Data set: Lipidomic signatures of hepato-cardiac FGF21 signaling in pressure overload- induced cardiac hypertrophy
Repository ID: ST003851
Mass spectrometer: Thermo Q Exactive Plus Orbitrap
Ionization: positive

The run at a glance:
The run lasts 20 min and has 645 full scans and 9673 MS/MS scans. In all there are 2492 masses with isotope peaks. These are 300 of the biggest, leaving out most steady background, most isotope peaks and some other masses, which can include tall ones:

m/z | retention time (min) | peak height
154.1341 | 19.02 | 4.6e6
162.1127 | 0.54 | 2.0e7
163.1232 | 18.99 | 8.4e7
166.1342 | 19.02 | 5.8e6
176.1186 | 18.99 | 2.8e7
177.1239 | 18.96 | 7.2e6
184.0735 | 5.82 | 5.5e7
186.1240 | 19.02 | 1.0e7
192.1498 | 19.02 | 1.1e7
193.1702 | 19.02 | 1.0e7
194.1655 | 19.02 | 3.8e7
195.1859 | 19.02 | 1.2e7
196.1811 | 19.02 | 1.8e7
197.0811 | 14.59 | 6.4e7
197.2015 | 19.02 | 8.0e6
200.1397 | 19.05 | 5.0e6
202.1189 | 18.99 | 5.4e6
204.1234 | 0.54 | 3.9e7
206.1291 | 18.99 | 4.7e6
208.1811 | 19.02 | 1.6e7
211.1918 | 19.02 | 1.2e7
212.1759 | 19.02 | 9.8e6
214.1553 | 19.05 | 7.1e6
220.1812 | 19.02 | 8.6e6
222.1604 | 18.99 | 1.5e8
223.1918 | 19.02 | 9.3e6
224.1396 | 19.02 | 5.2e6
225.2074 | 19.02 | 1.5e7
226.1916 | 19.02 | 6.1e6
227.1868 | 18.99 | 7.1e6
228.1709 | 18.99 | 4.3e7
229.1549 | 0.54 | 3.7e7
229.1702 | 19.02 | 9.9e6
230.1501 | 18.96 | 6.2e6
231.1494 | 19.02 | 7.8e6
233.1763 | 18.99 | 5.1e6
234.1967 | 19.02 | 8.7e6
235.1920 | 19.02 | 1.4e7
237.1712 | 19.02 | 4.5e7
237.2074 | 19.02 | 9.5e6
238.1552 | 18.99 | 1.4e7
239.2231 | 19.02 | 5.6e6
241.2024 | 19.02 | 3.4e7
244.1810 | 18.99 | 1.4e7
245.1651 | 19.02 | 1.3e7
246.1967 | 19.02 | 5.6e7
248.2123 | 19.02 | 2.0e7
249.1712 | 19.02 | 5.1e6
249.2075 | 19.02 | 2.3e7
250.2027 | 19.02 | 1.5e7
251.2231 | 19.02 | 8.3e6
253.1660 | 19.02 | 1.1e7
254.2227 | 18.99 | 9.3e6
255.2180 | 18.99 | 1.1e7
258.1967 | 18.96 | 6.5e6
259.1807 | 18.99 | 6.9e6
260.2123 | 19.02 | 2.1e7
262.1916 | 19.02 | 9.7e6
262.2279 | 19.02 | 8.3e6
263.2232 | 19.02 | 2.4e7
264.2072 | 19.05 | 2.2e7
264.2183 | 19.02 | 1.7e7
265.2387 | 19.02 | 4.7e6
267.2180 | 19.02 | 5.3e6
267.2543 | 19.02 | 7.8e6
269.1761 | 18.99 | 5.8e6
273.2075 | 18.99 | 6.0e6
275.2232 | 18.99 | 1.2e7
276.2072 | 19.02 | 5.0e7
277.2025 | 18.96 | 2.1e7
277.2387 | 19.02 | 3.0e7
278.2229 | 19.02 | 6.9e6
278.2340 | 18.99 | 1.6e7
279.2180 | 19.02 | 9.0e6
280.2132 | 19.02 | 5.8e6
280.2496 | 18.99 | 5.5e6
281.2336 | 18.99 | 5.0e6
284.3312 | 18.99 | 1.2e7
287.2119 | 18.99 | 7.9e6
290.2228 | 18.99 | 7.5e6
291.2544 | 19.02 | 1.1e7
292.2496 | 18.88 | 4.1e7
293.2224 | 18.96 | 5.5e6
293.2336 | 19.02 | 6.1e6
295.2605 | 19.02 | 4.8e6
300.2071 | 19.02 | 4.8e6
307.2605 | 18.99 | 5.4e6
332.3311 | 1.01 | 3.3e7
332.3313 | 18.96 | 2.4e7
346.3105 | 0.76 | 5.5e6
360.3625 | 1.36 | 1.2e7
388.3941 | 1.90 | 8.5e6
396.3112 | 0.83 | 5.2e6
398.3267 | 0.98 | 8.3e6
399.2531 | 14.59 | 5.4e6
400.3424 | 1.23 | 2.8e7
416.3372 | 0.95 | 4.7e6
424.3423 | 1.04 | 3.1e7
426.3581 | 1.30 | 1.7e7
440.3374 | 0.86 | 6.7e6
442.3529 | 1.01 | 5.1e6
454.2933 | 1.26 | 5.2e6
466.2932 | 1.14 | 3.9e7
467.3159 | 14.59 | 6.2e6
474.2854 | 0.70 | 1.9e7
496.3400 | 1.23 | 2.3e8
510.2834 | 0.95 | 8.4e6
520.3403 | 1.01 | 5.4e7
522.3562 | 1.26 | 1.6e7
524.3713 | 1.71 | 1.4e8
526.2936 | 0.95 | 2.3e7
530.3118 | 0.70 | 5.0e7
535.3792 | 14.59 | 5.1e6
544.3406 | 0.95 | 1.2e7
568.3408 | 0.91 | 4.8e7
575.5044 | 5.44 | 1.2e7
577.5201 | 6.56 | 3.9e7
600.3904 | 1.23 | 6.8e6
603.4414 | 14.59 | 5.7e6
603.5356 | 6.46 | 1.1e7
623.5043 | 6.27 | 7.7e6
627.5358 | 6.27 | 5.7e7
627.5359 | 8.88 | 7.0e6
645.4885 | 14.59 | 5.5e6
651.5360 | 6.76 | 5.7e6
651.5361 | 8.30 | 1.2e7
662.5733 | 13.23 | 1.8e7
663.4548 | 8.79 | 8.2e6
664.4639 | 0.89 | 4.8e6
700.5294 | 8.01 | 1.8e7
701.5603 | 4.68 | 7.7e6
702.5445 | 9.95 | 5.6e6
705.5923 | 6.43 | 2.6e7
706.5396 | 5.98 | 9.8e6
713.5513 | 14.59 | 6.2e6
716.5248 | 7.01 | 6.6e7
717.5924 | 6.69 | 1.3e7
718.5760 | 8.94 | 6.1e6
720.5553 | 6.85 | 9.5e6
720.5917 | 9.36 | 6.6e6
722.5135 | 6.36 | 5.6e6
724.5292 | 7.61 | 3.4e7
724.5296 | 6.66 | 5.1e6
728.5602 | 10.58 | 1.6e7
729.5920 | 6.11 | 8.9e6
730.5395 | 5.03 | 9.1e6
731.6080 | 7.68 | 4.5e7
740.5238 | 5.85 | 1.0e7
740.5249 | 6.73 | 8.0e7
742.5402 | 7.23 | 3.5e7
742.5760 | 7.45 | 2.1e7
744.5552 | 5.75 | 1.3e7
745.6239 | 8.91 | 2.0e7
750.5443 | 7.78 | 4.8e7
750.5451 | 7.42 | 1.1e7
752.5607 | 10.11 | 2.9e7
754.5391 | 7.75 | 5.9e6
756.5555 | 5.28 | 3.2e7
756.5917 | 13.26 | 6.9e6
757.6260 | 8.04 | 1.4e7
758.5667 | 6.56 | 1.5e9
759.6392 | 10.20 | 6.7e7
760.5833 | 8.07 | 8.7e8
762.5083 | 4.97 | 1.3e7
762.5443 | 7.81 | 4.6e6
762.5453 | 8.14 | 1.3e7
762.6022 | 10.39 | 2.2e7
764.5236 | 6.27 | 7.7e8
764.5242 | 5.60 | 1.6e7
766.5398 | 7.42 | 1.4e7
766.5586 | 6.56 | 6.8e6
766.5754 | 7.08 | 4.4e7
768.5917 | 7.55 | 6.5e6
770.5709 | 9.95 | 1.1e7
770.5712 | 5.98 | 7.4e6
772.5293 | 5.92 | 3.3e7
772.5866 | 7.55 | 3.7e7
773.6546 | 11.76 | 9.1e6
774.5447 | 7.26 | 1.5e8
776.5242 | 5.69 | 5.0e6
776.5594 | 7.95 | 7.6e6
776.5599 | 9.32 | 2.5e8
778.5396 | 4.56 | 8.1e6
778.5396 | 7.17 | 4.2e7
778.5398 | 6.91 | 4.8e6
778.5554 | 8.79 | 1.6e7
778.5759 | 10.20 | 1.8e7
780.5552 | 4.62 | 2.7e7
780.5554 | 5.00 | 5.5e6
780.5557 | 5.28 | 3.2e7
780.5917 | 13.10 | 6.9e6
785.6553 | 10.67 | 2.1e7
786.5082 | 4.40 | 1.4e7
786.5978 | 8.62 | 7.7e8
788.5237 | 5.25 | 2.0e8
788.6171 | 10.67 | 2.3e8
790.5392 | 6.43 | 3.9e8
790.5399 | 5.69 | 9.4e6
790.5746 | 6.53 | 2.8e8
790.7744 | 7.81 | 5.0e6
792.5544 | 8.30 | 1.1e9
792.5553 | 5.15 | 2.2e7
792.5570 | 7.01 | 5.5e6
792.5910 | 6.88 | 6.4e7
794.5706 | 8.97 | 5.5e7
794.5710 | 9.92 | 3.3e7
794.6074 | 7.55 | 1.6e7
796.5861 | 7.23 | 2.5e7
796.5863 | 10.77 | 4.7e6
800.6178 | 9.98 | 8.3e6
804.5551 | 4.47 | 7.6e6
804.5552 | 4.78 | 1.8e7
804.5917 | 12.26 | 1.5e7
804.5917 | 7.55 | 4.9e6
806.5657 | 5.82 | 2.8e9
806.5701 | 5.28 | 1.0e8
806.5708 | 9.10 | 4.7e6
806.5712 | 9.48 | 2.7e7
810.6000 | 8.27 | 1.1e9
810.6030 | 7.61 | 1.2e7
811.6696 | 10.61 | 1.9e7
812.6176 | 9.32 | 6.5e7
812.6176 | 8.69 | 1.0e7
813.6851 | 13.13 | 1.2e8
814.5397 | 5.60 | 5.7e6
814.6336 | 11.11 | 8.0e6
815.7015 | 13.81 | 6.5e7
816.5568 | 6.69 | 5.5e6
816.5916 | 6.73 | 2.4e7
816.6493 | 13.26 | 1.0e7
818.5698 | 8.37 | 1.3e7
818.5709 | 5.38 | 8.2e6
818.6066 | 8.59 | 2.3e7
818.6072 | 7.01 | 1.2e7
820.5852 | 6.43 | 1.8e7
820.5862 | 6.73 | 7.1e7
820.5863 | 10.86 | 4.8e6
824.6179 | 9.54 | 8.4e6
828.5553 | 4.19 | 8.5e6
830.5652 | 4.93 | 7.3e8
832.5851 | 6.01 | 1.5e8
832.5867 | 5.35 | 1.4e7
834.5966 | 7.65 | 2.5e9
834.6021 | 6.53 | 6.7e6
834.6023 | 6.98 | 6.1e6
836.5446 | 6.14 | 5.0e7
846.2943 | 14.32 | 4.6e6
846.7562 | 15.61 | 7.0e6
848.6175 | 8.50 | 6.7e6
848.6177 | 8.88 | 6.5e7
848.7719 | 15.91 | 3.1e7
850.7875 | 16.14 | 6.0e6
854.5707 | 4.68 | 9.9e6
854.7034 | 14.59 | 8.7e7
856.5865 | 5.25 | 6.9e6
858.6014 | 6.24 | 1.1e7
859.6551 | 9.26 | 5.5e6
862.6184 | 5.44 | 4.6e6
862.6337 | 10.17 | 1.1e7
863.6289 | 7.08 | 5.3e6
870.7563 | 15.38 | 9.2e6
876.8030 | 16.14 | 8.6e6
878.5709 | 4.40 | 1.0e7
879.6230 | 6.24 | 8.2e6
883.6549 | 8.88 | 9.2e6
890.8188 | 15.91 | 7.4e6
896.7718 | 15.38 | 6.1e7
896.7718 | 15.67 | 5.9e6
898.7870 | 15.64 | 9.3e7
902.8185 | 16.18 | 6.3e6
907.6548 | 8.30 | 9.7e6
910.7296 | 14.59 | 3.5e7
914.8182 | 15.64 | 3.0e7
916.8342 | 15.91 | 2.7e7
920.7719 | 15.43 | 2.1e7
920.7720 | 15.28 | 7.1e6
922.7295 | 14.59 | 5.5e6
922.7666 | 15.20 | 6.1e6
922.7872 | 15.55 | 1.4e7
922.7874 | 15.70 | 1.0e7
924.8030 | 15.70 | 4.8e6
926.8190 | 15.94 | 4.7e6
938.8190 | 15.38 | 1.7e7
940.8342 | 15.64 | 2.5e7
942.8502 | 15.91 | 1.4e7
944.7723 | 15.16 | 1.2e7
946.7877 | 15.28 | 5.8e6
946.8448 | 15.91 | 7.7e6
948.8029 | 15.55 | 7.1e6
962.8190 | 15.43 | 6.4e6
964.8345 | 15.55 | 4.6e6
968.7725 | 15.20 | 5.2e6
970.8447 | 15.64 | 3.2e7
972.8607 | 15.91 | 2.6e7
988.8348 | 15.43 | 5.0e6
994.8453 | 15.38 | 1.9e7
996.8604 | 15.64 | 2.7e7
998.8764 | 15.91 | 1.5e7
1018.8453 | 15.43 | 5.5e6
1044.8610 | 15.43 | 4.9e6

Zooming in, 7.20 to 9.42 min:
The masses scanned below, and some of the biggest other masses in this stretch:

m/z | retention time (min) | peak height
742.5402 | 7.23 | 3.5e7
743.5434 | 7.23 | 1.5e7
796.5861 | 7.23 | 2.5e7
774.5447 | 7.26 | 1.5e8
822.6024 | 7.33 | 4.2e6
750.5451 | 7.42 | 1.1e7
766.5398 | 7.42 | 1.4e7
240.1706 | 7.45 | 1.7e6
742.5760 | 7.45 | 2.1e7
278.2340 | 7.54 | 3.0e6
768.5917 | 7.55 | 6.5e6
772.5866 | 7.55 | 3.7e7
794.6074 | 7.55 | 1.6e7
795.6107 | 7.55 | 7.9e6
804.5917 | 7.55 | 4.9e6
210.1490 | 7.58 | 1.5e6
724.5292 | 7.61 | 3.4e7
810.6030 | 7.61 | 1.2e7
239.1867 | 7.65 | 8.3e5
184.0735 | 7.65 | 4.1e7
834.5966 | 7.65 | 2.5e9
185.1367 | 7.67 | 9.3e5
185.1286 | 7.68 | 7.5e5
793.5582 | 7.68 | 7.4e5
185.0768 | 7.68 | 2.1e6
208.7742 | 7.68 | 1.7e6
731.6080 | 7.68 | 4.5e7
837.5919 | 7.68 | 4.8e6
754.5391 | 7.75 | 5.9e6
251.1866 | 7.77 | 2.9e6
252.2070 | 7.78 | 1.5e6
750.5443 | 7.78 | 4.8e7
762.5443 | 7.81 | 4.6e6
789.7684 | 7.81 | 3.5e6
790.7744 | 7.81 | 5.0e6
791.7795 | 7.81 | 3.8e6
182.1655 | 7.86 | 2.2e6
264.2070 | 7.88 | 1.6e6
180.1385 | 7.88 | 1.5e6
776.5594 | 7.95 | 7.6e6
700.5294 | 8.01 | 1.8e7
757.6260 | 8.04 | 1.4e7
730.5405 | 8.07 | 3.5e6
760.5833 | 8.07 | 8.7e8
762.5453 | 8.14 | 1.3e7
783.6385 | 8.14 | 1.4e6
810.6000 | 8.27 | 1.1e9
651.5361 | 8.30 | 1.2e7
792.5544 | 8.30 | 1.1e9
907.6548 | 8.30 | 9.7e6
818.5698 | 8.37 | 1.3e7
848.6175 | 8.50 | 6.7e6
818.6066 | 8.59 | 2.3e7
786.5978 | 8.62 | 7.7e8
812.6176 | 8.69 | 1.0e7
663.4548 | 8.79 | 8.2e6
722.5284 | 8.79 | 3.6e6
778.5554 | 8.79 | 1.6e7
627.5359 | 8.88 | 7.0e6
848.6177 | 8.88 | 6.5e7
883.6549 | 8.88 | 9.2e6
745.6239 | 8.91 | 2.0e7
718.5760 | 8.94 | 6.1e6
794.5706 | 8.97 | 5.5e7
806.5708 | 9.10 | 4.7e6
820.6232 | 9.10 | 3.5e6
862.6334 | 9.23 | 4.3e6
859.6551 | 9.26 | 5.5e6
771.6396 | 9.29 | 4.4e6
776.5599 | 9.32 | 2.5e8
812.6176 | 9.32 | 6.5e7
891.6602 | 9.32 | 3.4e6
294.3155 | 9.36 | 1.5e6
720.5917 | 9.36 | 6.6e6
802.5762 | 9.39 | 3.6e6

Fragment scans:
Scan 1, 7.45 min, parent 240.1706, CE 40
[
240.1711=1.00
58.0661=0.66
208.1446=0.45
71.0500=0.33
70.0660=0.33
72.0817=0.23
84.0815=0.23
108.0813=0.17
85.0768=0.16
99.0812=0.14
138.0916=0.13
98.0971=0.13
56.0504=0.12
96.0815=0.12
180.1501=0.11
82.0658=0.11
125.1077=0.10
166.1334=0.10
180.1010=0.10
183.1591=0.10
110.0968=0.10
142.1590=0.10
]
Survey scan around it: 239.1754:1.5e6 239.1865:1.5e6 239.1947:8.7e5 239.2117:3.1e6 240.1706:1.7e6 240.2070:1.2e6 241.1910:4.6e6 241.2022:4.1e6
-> Ion formula probably C12H22N3O2+. This ion alone may not settle the call. The spectrum may be mixed.
Fragment ions: 240.1711 = precursor; 180.1501 = C10H18N3+ (loss of C2H4O2); 142.1590 = C9H20N+ (loss of C3H2N2O2); 138.0916 = C8H12NO+; 125.1077 = C7H13N2+; 110.0968 = C7H12N+; 108.0813 = C7H10N+; 99.0812 = C6H11O+; 98.0971 = C6H12N+; 96.0815 = C6H10N+; 85.0768 = C4H9N2+; 84.0815 = C5H10N+; 82.0658 = C5H8N+; 72.0817 = C4H10N+; 71.0500 = C4H7O+; 70.0660 = C4H8N+; 58.0661 = C3H8N+; 56.0504 = C3H6N+

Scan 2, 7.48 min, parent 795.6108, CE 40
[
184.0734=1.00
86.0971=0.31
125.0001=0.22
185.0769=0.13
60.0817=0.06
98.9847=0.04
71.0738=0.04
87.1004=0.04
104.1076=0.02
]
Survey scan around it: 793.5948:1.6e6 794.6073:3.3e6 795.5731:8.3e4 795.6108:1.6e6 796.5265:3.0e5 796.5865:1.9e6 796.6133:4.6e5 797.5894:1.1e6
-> Likely the lipid PC O-38:5 (C46H84NO7P, [M+H]+). What was isolated is the M+1 isotope of that ion.

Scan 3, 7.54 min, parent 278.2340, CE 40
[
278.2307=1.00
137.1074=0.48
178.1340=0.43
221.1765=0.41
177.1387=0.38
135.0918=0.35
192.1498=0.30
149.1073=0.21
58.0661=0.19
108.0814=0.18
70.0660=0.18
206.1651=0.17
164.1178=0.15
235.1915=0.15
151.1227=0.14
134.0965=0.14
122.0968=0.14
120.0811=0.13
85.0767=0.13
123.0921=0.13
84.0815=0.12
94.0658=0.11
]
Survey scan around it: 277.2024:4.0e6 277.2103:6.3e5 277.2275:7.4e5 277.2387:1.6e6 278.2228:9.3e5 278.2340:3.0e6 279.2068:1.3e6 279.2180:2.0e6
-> Fragments with one fitting formula: 123.0921 C7H11N2+, 85.0767 C4H9N2+, 70.0660 C4H8N+, 58.0661 C3H8N+. The spectrum may be mixed.

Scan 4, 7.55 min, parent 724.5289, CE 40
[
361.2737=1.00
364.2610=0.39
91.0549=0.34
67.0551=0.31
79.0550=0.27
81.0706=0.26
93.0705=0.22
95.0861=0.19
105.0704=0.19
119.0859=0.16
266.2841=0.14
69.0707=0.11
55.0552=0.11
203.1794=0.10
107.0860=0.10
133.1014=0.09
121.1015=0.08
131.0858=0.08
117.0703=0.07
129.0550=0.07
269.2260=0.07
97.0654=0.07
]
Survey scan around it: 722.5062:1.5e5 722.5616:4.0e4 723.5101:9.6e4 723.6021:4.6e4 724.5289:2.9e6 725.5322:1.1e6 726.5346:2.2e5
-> Ion formula C41H75NO7P+; adduct and structure open. Class: Glycerophospholipids.
Fragment ions: 133.1014 = C10H13+; 131.0858 = C10H11+; 129.0550 = C6H9O3+; 121.1015 = C9H13+; 119.0859 = C9H11+; 117.0703 = C9H9+; 107.0860 = C8H11+; 105.0704 = C8H9+; 97.0654 = C6H9O+; 95.0861 = C7H11+; 93.0705 = C7H9+; 91.0549 = C7H7+; 81.0706 = C6H9+; 79.0550 = C6H7+; 69.0707 = C5H9+; 67.0551 = C5H7+; 55.0552 = C4H7+

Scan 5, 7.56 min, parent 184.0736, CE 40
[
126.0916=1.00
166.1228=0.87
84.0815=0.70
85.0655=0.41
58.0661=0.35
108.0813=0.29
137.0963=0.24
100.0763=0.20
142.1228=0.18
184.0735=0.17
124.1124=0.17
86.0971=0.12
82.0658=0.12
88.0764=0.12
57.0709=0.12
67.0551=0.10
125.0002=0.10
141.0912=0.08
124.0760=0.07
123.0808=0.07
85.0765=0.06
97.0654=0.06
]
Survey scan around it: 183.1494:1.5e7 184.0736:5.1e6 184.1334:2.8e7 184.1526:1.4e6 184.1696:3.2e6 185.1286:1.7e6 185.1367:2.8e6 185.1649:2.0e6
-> Ion formula C5H15NO4P+; adduct and structure open. This scan alone may not settle the call. The spectrum may be mixed.

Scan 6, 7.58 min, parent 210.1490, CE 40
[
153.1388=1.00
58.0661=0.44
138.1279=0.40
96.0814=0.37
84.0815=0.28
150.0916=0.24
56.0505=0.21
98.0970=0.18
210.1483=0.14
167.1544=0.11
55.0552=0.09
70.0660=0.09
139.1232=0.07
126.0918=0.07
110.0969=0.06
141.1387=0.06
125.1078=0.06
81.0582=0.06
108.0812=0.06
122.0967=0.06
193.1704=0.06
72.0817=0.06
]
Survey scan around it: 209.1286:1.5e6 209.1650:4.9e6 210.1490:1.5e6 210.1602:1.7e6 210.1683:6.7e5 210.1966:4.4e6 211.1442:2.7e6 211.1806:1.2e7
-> Ion formula probably C12H20NO2+. The call may need more than this one scan. The spectrum may be mixed.
Fragment ions: 210.1483 = precursor; 150.0916 = C9H12NO+ (loss of C3H8O); 138.1279 = C9H16N+ (loss of C3H4O2); 126.0918 = C7H12NO+ (loss of C5H8O); 110.0969 = C7H12N+; 108.0812 = C7H10N+; 98.0970 = C6H12N+; 96.0814 = C6H10N+; 84.0815 = C5H10N+; 72.0817 = C4H10N+; 70.0660 = C4H8N+; 58.0661 = C3H8N+; 56.0505 = C3H6N+; 55.0552 = C4H7+

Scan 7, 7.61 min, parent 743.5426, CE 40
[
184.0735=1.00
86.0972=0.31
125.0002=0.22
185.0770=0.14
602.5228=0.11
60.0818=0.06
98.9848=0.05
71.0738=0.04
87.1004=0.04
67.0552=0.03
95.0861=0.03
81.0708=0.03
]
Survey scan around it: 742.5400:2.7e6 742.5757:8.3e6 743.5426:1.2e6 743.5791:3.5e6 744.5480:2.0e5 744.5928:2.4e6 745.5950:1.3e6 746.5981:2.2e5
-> Ion formula C41H77NO8P+; adduct and structure open. Class: Glycerophospholipids. What was isolated is the M+1 isotope of that ion. The spectrum may be mixed.

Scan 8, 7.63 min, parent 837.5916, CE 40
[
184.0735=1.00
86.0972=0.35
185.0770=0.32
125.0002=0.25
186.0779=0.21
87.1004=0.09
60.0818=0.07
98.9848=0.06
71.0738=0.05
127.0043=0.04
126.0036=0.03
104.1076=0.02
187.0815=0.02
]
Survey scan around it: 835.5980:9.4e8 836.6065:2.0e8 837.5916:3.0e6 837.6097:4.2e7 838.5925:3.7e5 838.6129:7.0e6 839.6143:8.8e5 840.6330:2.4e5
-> Fragments with one fitting formula: 86.0972 C5H12N+, 60.0818 C3H10N+. The spectrum may be mixed.

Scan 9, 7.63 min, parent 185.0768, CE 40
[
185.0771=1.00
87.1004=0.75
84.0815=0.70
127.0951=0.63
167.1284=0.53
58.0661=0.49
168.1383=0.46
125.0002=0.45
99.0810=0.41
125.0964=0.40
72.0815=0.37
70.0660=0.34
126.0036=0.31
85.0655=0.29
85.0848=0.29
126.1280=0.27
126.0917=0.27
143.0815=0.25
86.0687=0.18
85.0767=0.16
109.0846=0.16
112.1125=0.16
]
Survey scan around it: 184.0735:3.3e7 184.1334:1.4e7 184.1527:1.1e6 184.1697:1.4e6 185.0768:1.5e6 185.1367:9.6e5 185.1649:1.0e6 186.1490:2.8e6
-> Ion formula C5H15NO4P+; adduct and structure open. What was isolated is the M+1 isotope of that ion. The spectrum may be mixed.

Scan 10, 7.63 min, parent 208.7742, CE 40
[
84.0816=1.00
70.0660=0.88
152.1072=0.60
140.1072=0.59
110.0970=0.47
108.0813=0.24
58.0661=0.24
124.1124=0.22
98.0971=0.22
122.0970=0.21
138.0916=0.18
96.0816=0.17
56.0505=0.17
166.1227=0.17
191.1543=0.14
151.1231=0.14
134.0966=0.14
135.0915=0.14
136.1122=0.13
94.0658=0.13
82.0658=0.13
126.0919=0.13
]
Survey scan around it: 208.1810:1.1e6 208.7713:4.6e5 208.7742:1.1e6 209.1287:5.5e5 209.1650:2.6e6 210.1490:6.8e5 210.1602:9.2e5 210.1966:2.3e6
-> Unknown. The spectrum may be mixed.

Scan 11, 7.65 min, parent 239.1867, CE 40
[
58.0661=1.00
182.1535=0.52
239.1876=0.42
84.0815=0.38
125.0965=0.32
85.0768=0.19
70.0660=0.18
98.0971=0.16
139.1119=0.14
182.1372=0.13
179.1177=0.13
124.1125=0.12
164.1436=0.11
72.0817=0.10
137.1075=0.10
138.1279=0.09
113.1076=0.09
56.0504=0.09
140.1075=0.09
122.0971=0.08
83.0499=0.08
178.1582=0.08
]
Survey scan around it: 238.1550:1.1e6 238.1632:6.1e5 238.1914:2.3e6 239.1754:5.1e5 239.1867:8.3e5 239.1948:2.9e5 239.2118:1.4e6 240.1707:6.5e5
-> Fragments with one fitting formula: 140.1075 C8H14NO+, 138.1279 C9H16N+, 124.1125 C8H14N+, 113.1076 C6H13N2+, 98.0971 C6H12N+, 85.0768 C4H9N2+, 84.0815 C5H10N+, 72.0817 C4H10N+, 70.0660 C4H8N+, 56.0504 C3H6N+. The spectrum may be mixed.

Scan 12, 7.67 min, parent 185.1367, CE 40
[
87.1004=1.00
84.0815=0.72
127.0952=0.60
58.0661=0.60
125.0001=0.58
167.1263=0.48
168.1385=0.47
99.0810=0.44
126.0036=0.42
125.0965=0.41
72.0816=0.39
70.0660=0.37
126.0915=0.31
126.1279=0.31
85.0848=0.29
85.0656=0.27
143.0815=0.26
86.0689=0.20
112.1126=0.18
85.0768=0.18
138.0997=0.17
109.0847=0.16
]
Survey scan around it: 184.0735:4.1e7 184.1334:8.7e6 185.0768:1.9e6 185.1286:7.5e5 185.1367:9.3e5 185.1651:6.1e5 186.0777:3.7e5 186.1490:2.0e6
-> Ion formula C10H18NO2+; adduct and structure open. What was isolated is the M+1 isotope of that ion. The spectrum may be mixed.

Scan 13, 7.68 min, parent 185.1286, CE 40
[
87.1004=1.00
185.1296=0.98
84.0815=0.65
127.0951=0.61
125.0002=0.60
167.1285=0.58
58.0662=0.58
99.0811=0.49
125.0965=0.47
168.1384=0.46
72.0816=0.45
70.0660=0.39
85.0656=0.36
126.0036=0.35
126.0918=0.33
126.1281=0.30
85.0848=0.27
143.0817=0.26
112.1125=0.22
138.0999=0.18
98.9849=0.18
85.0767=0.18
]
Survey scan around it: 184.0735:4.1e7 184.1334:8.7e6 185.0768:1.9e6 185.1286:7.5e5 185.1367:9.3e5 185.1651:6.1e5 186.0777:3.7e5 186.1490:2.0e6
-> Ion formula probably C9H17N2O2+. This ion alone may not settle the call. The spectrum may be mixed.
Fragment ions: 185.1296 = precursor; 143.0817 = C6H11N2O2+ (loss of C3H6); 126.1281 = C8H16N+ (loss of CHNO2); 126.0918 = C7H12NO+ (loss of C2H5NO); 125.0965 = C8H13O+ (loss of CH4N2O); 112.1125 = C7H14N+ (loss of C2H3NO2); 99.0811 = C6H11O+ (loss of C3H6N2O); 85.0767 = C4H9N2+; 85.0656 = C5H9O+; 84.0815 = C5H10N+; 72.0816 = C4H10N+; 70.0660 = C4H8N+; 58.0662 = C3H8N+

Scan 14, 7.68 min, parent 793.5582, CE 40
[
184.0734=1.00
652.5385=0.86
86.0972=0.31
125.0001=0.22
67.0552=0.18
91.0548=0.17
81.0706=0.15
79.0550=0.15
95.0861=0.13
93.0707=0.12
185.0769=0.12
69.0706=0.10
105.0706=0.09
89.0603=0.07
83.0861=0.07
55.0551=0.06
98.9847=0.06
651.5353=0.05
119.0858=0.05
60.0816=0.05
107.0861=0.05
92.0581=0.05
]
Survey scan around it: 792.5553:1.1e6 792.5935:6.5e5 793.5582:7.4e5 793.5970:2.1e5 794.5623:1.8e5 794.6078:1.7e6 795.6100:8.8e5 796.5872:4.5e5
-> Ion formula C45H79NO8P+; adduct and structure open. Class: Glycerophospholipids. What was isolated is the M+1 isotope of that ion.

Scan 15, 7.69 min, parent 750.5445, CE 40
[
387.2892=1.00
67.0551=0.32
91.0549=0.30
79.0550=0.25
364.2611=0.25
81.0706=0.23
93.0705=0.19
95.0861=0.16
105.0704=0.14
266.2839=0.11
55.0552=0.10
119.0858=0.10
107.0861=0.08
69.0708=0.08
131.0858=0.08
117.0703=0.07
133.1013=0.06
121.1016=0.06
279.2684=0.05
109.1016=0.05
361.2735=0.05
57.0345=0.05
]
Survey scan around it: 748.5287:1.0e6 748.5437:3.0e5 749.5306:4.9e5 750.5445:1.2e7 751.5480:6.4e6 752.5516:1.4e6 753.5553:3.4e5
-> Ion formula C43H77NO7P+; adduct and structure open. Class: Glycerophospholipids.
Fragment ions: 133.1013 = C10H13+; 131.0858 = C10H11+; 121.1016 = C9H13+; 119.0858 = C9H11+; 117.0703 = C9H9+; 109.1016 = C8H13+; 107.0861 = C8H11+; 105.0704 = C8H9+; 95.0861 = C7H11+; 93.0705 = C7H9+; 91.0549 = C7H7+; 81.0706 = C6H9+; 79.0550 = C6H7+; 69.0708 = C5H9+; 67.0551 = C5H7+; 57.0345 = C3H5O+; 55.0552 = C4H7+

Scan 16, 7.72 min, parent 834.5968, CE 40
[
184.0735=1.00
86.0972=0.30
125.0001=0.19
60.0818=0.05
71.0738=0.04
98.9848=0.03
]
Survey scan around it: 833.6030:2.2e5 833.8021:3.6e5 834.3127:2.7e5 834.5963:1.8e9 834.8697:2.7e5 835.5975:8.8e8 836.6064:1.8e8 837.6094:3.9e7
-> Fragments with one fitting formula: 86.0972 C5H12N+, 60.0818 C3H10N+.

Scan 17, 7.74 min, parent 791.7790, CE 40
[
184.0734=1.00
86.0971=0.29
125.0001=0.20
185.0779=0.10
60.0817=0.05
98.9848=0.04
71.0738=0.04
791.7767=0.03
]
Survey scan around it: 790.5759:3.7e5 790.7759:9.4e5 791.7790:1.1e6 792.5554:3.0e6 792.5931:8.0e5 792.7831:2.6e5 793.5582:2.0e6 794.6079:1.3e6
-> Fragments with one fitting formula: 86.0971 C5H12N+, 60.0817 C3H10N+.

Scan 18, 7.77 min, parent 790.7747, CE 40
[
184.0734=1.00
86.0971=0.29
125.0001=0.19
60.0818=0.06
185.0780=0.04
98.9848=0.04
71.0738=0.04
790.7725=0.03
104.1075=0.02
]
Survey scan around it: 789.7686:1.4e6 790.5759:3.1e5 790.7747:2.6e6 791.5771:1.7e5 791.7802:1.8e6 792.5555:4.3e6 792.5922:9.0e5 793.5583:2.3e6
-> Fragments with one fitting formula: 86.0971 C5H12N+, 60.0818 C3H10N+.

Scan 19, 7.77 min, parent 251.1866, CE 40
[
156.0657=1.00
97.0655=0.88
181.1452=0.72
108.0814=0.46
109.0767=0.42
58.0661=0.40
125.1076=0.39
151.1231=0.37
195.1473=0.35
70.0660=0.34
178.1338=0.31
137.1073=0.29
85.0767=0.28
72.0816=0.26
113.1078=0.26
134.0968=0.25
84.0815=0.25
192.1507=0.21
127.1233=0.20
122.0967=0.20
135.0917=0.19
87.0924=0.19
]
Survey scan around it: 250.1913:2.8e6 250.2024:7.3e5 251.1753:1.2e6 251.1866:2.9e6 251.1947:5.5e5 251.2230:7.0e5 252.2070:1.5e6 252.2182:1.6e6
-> Fragments with one fitting formula: 127.1233 C7H15N2+, 125.1076 C7H13N2+, 113.1078 C6H13N2+, 109.0767 C6H9N2+, 108.0814 C7H10N+, 87.0924 C4H11N2+, 85.0767 C4H9N2+, 84.0815 C5H10N+, 72.0816 C4H10N+, 70.0660 C4H8N+, 58.0661 C3H8N+. The spectrum may be mixed.

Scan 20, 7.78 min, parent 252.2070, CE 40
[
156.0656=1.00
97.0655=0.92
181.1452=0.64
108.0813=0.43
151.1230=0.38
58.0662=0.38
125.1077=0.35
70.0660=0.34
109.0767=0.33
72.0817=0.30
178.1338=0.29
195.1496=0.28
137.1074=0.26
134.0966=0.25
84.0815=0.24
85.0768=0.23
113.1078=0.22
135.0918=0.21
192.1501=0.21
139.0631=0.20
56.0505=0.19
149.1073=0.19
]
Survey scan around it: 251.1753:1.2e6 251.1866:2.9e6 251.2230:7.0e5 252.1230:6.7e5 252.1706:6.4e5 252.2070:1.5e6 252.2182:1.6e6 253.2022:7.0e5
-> Ion formula probably C14H26N3O+. This ion alone may not settle the call. The spectrum may be mixed.
Fragment ions: 195.1496 = C11H19N2O+ (loss of C3H7N); 192.1501 = C11H18N3+ (loss of C3H8O); 151.1230 = C9H15N2+; 149.1073 = C9H13N2+; 137.1074 = C8H13N2+; 125.1077 = C7H13N2+; 113.1078 = C6H13N2+; 109.0767 = C6H9N2+; 108.0813 = C7H10N+; 97.0655 = C6H9O+; 85.0768 = C4H9N2+; 84.0815 = C5H10N+; 72.0817 = C4H10N+; 70.0660 = C4H8N+; 58.0662 = C3H8N+; 56.0505 = C3H6N+

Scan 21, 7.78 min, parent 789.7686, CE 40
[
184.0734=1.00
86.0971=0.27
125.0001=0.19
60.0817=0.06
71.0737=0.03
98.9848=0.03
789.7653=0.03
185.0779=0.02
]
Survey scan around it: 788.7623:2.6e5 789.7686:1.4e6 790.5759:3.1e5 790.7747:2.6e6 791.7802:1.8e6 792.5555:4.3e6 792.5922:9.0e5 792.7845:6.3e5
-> Fragments with one fitting formula: 86.0971 C5H12N+, 60.0817 C3H10N+.

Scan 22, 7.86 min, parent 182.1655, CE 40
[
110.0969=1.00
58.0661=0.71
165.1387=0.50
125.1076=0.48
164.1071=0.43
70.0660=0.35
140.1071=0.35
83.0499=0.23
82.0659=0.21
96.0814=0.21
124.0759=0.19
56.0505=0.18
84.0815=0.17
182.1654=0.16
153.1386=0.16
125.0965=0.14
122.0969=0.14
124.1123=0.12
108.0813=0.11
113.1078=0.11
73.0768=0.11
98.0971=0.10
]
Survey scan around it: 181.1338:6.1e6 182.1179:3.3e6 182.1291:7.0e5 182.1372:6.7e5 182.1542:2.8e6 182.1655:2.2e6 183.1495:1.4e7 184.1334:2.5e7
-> C10H20N3+; most likely C10H19N3 as [M+H]+. No structure assigned. The spectrum may be mixed.
Fragment ions: 182.1654 = precursor; 165.1387 = C10H17N2+ (loss of NH3); 153.1386 = C9H17N2+ (loss of CH3N); 125.1076 = C7H13N2+ (loss of C3H7N); 124.1123 = C8H14N+ (loss of C2H6N2); 113.1078 = C6H13N2+ (loss of C4H7N); 110.0969 = C7H12N+ (loss of C3H8N2); 108.0813 = C7H10N+ (loss of C3H10N2); 98.0971 = C6H12N+ (loss of C4H8N2); 96.0814 = C6H10N+ (loss of C4H10N2); 84.0815 = C5H10N+ (loss of C5H10N2); 82.0659 = C5H8N+; 73.0768 = C3H9N2+; 70.0660 = C4H8N+; 58.0661 = C3H8N+; 56.0505 = C3H6N+

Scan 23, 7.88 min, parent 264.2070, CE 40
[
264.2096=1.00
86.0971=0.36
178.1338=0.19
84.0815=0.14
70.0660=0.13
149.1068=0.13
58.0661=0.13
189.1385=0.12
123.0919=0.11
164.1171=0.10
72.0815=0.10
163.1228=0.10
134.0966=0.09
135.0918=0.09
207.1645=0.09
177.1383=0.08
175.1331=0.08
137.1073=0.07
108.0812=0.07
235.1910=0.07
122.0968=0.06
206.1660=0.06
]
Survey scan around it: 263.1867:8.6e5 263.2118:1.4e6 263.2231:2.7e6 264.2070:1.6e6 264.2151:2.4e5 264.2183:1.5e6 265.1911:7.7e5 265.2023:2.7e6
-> Fragments with one fitting formula: 123.0919 C7H11N2+, 108.0812 C7H10N+, 86.0971 C5H12N+, 84.0815 C5H10N+, 72.0815 C4H10N+, 70.0660 C4H8N+, 58.0661 C3H8N+. The spectrum may be mixed.

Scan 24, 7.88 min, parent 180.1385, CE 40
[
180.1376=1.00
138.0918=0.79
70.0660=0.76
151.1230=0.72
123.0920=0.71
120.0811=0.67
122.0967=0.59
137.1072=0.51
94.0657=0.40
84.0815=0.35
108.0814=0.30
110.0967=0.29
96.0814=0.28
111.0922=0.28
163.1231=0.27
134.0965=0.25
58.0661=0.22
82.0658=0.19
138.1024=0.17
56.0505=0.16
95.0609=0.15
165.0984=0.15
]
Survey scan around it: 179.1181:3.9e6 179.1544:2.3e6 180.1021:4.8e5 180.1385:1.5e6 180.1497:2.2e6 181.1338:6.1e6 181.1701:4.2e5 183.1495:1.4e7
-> Ion formula probably C11H18NO+. The spectrum may be mixed.
Fragment ions: 180.1376 = precursor; 138.0918 = C8H12NO+ (loss of C3H6); 110.0967 = C7H12N+ (loss of C4H6O); 108.0814 = C7H10N+ (loss of C4H8O); 96.0814 = C6H10N+ (loss of C5H8O); 94.0657 = C6H8N+ (loss of C5H10O); 84.0815 = C5H10N+ (loss of C6H8O); 82.0658 = C5H8N+ (loss of C6H10O); 70.0660 = C4H8N+; 58.0661 = C3H8N+; 56.0505 = C3H6N+

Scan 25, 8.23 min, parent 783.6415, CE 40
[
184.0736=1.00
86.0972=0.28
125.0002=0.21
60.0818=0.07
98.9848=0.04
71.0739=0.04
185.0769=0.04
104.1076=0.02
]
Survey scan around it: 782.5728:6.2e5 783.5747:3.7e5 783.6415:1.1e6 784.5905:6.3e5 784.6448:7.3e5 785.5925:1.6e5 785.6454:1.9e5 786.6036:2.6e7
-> sphingomyelin; SM 40:3;O2; C45H87N2O6P; [M+H]+.
Fragment ions: 184.0736 = C5H15NO4P+; 125.0002 = C2H6O4P+; 98.9848 = H4O4P+; 86.0972 = C5H12N+; 60.0818 = C3H10N+

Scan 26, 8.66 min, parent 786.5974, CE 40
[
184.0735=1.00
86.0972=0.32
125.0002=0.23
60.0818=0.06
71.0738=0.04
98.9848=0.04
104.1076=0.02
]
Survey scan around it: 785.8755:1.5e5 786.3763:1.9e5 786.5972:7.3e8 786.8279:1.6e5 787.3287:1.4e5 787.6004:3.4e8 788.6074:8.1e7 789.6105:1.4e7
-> Ion formula C44H85NO8P+; adduct and structure open. Class: Glycerophospholipids.
Fragment ions: 184.0735 = C5H15NO4P+; 125.0002 = C2H6O4P+; 86.0972 = C5H12N+; 60.0818 = C3H10N+

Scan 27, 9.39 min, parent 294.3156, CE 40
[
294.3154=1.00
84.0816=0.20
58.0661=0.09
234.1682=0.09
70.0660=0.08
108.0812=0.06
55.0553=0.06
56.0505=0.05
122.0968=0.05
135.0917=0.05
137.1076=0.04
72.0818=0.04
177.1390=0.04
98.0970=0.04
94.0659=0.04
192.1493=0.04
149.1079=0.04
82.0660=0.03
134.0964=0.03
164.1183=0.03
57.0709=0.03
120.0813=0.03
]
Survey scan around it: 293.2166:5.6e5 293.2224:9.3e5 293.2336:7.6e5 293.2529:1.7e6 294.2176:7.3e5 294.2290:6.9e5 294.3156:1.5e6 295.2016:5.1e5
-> Fragments with one fitting formula: 98.0970 C6H12N+, 94.0659 C6H8N+, 84.0816 C5H10N+, 82.0660 C5H8N+, 72.0818 C4H10N+, 70.0660 C4H8N+, 58.0661 C3H8N+. The spectrum may be mixed.

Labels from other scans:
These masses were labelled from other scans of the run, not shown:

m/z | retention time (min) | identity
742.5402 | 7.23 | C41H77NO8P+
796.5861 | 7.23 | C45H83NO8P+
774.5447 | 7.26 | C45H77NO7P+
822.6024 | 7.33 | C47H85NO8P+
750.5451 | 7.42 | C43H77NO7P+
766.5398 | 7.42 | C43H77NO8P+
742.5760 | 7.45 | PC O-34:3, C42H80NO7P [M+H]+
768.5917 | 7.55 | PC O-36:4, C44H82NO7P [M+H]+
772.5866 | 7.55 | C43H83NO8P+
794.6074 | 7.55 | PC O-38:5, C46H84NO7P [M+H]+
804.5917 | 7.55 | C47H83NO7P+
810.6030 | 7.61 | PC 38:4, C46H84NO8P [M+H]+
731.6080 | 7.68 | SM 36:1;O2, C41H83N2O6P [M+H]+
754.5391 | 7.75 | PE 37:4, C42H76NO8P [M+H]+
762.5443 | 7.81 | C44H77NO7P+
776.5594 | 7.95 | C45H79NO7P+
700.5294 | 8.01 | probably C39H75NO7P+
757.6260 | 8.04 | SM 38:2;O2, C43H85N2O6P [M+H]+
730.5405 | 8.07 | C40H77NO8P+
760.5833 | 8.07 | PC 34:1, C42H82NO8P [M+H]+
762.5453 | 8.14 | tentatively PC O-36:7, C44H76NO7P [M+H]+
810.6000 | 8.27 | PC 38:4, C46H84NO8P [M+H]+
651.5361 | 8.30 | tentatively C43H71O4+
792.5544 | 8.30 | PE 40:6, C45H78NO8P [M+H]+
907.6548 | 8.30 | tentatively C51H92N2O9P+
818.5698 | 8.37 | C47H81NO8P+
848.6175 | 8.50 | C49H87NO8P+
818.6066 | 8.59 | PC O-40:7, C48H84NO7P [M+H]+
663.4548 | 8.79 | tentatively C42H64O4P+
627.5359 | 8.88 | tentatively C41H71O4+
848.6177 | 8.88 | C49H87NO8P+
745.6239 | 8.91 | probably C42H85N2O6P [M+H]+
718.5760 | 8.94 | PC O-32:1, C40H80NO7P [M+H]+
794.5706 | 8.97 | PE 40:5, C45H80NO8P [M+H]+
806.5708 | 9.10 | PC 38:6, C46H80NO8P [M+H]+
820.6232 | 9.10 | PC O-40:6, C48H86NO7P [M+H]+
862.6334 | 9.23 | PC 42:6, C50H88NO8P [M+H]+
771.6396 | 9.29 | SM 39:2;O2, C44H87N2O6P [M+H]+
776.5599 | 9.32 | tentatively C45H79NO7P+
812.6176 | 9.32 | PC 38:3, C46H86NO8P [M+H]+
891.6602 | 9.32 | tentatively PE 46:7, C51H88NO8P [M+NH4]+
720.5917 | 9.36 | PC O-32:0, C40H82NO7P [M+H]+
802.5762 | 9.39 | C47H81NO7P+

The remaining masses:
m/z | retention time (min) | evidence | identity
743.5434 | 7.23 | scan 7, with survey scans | probably an isotope peak of 742.5402
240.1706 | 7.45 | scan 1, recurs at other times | tentatively C12H22N3O2+ (the spectrum may be mixed) (perhaps background, or a peak's tail)
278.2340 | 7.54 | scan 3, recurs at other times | unassigned (perhaps background, or a peak's tail)
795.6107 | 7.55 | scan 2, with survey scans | probably an isotope peak of 794.6074
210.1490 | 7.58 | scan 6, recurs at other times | tentatively C12H20NO2+ (the spectrum may be mixed) (perhaps background, or a peak's tail)
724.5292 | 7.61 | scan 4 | C41H75NO7P+
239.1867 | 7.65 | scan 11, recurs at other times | unassigned (perhaps background, or a peak's tail)
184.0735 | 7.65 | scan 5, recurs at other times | probably C5H15NO4P+ (the spectrum may be mixed) (perhaps background, or a peak's tail)
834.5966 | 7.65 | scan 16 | unassigned
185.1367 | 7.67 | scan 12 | perhaps an isotope peak of C10H18NO2+
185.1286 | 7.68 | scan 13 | tentatively C9H17N2O2+ (the spectrum may be mixed)
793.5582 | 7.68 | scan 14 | perhaps an isotope peak of C45H79NO8P+
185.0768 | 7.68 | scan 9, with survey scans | probably an isotope peak of 184.0735
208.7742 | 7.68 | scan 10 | unassigned
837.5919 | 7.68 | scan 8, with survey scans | probably an isotope peak of 834.5966
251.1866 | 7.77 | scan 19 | unassigned
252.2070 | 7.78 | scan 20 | tentatively C14H26N3O+ (the spectrum may be mixed)
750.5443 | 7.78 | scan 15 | C43H77NO7P+
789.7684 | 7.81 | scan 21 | unassigned
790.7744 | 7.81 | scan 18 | unassigned
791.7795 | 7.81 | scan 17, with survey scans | probably an isotope peak of 790.7744
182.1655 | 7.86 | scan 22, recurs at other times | probably C10H19N3 [M+H]+ (the spectrum may be mixed) (perhaps background, or a peak's tail)
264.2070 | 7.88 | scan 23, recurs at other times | unassigned (perhaps background, or a peak's tail)
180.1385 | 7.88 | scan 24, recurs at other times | tentatively C11H18NO+ (the spectrum may be mixed) (perhaps background, or a peak's tail)
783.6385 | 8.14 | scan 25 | SM 40:3;O2, C45H87N2O6P [M+H]+
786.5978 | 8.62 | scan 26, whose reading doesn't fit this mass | unassigned
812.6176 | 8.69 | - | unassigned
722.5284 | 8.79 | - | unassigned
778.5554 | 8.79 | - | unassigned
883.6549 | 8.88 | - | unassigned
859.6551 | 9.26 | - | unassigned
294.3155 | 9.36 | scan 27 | unassigned